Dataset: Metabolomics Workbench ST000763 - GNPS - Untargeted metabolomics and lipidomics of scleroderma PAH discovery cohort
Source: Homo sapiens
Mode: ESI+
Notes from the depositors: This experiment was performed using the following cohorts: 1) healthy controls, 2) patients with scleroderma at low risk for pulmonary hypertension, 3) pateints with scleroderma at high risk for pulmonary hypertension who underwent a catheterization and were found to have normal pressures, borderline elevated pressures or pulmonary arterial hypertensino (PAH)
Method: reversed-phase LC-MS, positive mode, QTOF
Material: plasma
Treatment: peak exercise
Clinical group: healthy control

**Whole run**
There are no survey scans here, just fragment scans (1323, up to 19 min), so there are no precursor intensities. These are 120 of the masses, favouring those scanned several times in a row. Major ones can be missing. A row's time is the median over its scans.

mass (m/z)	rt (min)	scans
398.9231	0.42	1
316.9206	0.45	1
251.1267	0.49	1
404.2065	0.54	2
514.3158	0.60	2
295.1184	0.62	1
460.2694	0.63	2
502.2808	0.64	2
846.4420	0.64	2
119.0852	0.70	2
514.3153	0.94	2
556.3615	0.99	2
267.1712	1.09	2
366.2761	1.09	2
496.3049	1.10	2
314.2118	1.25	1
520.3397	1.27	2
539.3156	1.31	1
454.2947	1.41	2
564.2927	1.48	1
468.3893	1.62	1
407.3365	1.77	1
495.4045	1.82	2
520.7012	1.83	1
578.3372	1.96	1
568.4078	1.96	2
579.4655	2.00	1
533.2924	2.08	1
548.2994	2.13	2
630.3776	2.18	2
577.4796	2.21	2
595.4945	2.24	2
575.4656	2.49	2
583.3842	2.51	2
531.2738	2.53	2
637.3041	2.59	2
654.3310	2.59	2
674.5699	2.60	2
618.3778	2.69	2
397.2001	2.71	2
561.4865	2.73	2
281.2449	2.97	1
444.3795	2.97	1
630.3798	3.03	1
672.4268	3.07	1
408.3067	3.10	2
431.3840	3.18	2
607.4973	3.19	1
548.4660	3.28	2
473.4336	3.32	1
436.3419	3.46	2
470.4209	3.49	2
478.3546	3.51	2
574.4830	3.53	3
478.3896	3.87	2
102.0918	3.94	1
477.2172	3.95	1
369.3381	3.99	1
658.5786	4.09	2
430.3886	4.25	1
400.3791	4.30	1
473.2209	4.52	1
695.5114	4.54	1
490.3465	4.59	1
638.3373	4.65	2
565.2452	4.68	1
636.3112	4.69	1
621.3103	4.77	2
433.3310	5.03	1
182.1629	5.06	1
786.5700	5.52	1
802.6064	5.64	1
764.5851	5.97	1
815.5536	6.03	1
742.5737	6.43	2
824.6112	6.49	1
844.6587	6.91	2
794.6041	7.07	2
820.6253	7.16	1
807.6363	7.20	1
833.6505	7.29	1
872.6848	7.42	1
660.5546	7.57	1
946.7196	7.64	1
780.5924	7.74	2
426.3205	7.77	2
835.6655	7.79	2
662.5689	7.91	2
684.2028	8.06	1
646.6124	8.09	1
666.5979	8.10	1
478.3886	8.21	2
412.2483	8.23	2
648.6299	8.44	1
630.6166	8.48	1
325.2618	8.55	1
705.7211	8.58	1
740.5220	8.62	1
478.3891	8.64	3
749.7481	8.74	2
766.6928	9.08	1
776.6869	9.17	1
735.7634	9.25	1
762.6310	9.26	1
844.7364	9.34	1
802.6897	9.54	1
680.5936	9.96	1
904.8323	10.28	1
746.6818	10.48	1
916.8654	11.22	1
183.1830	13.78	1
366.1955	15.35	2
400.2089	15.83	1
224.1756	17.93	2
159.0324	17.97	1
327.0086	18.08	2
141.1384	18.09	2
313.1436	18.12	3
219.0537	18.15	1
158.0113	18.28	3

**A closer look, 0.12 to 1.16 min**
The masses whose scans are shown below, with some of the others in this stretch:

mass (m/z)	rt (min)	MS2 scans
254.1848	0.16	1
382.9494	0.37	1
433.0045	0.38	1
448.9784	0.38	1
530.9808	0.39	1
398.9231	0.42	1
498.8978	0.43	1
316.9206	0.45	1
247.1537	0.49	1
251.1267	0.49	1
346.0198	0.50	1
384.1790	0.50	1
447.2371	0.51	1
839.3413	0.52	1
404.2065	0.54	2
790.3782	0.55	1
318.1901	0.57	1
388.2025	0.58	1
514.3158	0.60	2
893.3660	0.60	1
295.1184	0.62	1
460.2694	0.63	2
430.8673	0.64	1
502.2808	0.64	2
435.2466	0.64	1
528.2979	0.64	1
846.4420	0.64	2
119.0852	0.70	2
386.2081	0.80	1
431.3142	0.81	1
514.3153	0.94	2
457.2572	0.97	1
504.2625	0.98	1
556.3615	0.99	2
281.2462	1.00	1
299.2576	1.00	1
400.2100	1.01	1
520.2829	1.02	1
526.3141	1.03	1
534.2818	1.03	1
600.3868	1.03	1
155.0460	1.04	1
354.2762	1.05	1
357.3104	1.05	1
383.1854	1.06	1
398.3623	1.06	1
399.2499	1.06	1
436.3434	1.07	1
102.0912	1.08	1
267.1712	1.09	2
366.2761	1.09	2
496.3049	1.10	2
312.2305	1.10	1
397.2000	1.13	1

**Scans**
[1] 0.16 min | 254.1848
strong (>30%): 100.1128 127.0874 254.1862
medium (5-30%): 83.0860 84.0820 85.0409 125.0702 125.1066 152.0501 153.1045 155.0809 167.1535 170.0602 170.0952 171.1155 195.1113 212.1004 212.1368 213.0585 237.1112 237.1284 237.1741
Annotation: Losses from the precursor: C3H9N to 195.1113. By mass alone: 125.1066 C7H13N2+, 100.1128 C6H14N+, 83.0860 C6H11+.

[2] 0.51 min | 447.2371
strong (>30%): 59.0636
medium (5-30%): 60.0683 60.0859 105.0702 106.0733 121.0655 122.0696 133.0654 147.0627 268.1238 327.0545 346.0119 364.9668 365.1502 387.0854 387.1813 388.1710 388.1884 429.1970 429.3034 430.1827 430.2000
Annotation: By mass alone: 121.0655 C8H9O+, 105.0702 C8H9+.

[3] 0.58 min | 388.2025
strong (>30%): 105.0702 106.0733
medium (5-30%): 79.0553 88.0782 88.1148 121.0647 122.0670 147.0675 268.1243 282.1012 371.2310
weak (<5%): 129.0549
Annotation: By mass alone: 105.0702 C8H9+, 79.0553 C6H7+.

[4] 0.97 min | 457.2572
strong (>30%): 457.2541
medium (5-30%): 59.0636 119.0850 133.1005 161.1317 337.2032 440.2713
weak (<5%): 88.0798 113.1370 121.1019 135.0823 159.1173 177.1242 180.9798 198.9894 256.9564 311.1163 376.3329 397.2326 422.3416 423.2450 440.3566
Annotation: By mass alone: 159.1173 C12H15+, 133.1005 C10H13+, 121.1019 C9H13+, 119.0850 C9H11+.

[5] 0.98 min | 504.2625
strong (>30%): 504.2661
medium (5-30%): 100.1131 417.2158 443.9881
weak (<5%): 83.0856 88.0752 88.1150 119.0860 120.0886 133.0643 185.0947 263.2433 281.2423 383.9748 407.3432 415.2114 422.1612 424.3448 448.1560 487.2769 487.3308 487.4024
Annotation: By mass alone: 119.0860 C9H11+, 100.1131 C6H14N+, 88.0752 C4H10NO+, 83.0856 C6H11+.

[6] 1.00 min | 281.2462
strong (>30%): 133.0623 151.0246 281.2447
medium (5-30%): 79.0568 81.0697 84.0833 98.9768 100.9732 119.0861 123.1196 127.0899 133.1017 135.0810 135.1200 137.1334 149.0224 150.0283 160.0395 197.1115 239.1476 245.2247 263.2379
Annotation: Losses from the precursor: 2 H2O to 245.2247. By mass alone: 81.0697 C6H9+.

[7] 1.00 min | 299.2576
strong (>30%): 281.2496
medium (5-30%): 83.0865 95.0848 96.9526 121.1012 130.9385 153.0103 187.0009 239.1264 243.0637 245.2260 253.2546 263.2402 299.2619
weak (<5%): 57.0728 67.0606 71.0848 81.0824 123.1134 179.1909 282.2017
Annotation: Composition C18H35O3+; not identified further. A better scan would help confirm this.

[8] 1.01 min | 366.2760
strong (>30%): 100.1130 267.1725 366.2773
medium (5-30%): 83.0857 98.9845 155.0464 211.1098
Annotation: Tentative composition C18H41NO4P+.
Assigned peaks:
- 83.0857 C6H11+
- 98.9845 H4O4P+
- 100.1130 C6H14N+
- 155.0464 C4H12O4P+
- 211.1098 C8H20O4P+
- 267.1725 C12H28O4P+ (loss of C6H13N)
- 366.2773 C18H41NO4P+ precursor

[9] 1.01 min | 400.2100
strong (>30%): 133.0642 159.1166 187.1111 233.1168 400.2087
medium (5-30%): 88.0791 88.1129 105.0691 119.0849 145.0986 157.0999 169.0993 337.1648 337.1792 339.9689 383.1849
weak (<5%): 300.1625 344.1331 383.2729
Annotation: Ranked ion formulas (unconfirmed): C21H31NNaO5+, score 0.21. Losses from the precursor: NH3 to 383.1849. By mass alone: 159.1166 C12H15+, 119.0849 C9H11+, 88.1129 C5H14N+.

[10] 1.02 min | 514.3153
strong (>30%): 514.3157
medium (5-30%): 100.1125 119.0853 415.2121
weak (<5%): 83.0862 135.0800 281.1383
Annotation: Ranked ion formulas (unconfirmed): C30H44NO6+, score 0.39. By mass alone: 119.0853 C9H11+, 100.1125 C6H14N+, 83.0862 C6H11+.

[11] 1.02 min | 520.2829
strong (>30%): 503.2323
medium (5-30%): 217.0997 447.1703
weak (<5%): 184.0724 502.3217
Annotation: Tentative composition C28H35FN7O2+. A better scan would help confirm this. Much of the strong signal is not assigned to this ion.

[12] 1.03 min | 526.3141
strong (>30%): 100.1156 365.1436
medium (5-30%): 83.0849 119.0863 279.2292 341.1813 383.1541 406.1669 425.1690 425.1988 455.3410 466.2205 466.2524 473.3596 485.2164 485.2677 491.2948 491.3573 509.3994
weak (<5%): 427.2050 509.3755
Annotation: By mass alone: 119.0863 C9H11+, 83.0849 C6H11+.

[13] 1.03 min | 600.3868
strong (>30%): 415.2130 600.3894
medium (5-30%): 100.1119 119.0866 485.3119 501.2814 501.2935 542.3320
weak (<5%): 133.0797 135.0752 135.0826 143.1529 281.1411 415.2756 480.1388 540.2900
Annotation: By mass alone: 119.0866 C9H11+, 100.1119 C6H14N+.

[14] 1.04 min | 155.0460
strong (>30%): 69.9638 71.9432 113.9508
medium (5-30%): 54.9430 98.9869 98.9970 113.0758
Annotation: Reads as inorganic or metal-containing ion.

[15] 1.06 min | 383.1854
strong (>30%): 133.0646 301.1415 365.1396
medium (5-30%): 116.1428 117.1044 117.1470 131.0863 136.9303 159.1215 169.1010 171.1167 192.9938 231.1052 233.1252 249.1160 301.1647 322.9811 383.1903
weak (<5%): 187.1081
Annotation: Composition C23H27O5+; not identified further. Another ion of the same compound would help confirm this.

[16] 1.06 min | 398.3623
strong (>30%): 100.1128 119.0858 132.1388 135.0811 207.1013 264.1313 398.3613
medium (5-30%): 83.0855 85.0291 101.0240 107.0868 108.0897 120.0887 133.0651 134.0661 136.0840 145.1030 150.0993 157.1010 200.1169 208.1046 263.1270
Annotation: Composition C24H48NO3+; not identified further. A better scan would help confirm this.
Assigned peaks:
- 83.0855 C6H11+
- 85.0291 C4H5O2+
- 100.1128 C6H14N+
- 101.0240 C4H5O3+
- 119.0858 C9H11+
- 132.1388 C7H18NO+
- 133.0651 C9H9O+
- 135.0811 C9H11O+
- 157.1010 C12H13+
- 398.3613 C24H48NO3+ precursor

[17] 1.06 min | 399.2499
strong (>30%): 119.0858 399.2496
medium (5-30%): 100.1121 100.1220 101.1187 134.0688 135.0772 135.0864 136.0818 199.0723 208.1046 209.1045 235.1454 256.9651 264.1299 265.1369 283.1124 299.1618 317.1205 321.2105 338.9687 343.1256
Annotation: [M+H]+ of C18H39O7P; best candidate, uncertain: Tri(butoxyethyl)phosphate, CCCCOCCOP(=O)(OCCOCCCC)OCCOCCCC.

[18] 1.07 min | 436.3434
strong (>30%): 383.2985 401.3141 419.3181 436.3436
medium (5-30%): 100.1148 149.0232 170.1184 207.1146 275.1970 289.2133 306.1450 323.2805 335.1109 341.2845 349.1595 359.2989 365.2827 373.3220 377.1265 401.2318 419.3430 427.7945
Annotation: Tentative composition C26H46NO4+.

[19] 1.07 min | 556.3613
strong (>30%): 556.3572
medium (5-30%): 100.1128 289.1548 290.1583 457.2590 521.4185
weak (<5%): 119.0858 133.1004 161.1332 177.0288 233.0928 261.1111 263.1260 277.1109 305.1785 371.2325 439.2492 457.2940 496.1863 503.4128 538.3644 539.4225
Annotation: By mass alone: 161.1332 C12H17+, 119.0858 C9H11+, 100.1128 C6H14N+.

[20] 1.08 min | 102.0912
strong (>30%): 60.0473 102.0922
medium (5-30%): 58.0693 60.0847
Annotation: Tentative composition C5H12NO+.

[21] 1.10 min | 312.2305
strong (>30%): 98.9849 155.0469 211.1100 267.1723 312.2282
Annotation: Ion C14H35NO4P+, likely [M+NH4]+ of C14H31O4P; structure open.
Possible structures for C14H31O4P [M+NH4]+ (probability):
- dibutyl hexyl phosphate, CCCCCCOP(=O)(OCCCC)OCCCC: 11%
- butyl ethyl octyl phosphate, CCCCCCCCOP(=O)(OCC)OCCCC: 4%
- something else: 85%
Assigned peaks:
- 98.9849 H4O4P+
- 155.0469 C4H12O4P+
- 211.1100 C8H20O4P+
- 267.1723 C12H28O4P+ (loss of C2H7N)
- 312.2282 C14H35NO4P+ precursor

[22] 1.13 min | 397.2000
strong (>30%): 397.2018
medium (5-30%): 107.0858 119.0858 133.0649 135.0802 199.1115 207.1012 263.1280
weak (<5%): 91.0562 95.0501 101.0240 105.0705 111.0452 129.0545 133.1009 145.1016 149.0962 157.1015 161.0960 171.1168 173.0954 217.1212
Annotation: Tentative composition C24H29O5+.
Possible structures for C24H30O6 [M+H-H2O]+ (probability):
- Dimethyldibenzylidene sorbitol, Cc1ccc(C2OC3COC(c4ccc(C)c(C)c4)OC3C(C(O)CO)O2)cc1C: 10%
- Cc1cc(C)cc(C2OC3COC(c4cc(C)cc(C)c4)OC3C(C(O)CO)O2)c1: 3%
- something else: 87%
Assigned peaks:
- 95.0501 C6H7O+
- 101.0240 C4H5O3+
- 105.0705 C8H9+
- 107.0858 C8H11+
- 119.0858 C9H11+
- 129.0545 C6H9O3+
- 133.0649 C9H9O+
- 133.1009 C10H13+
- 135.0802 C9H11O+
- 145.1016 C11H13+
- 149.0962 C10H13O+
- 157.1015 C12H13+
- 161.0960 C11H13O+
- 171.1168 C13H15+
- 173.0954 C12H13O+
- 199.1115 C14H15O+
- 207.1012 C12H15O3+
- 217.1212 C14H17O2+
- 263.1280 C15H19O4+
- 397.2018 C24H29O5+ precursor

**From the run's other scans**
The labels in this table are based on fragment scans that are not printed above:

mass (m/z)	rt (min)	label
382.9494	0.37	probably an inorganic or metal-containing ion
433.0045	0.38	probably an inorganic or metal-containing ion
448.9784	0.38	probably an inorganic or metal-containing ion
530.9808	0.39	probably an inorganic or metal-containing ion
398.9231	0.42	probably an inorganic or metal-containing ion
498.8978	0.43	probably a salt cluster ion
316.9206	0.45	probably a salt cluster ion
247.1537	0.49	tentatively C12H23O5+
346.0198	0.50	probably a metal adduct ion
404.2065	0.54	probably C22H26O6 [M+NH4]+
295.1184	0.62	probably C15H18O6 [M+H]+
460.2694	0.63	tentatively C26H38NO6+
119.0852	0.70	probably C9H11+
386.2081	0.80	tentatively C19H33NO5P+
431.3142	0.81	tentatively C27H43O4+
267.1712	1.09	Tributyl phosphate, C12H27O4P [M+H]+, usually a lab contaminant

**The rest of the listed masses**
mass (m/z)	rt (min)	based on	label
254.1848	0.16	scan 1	not assigned
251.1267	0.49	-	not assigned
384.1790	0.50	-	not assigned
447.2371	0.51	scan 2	not assigned
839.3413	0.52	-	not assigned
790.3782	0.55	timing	probably [2M+NH4]+ of the molecule that gives 404.2065 (C22H26O6)
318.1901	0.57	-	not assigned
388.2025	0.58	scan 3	not assigned
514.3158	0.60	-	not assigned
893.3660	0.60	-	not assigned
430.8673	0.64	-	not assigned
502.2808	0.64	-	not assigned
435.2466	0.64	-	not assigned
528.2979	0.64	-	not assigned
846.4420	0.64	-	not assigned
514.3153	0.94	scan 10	not assigned
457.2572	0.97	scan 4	not assigned
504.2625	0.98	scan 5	not assigned
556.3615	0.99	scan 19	not assigned
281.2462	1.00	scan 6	not assigned
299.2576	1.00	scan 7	probably C18H35O3+
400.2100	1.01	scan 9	not assigned
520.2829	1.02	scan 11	tentatively C28H35FN7O2+ (the spectrum may be mixed)
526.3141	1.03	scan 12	not assigned
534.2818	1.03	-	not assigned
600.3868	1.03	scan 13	not assigned
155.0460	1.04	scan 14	probably an inorganic or metal-containing ion
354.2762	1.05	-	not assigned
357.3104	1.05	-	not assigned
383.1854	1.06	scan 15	probably C23H27O5+
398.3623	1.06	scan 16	probably C24H48NO3+
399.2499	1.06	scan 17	tentatively Tri(butoxyethyl)phosphate, C18H39O7P [M+H]+, usually a lab contaminant
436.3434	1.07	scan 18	tentatively C26H46NO4+
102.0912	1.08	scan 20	tentatively C5H12NO+
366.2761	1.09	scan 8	tentatively C18H41NO4P+
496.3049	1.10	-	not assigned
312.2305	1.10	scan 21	probably C14H31O4P [M+NH4]+
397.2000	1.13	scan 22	tentatively C24H29O5+

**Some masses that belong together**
- At 0.54 min, 2 masses probably come from one molecule, C22H26O6: 404.2065 [M+NH4]+ and 790.3782 [2M+NH4]+.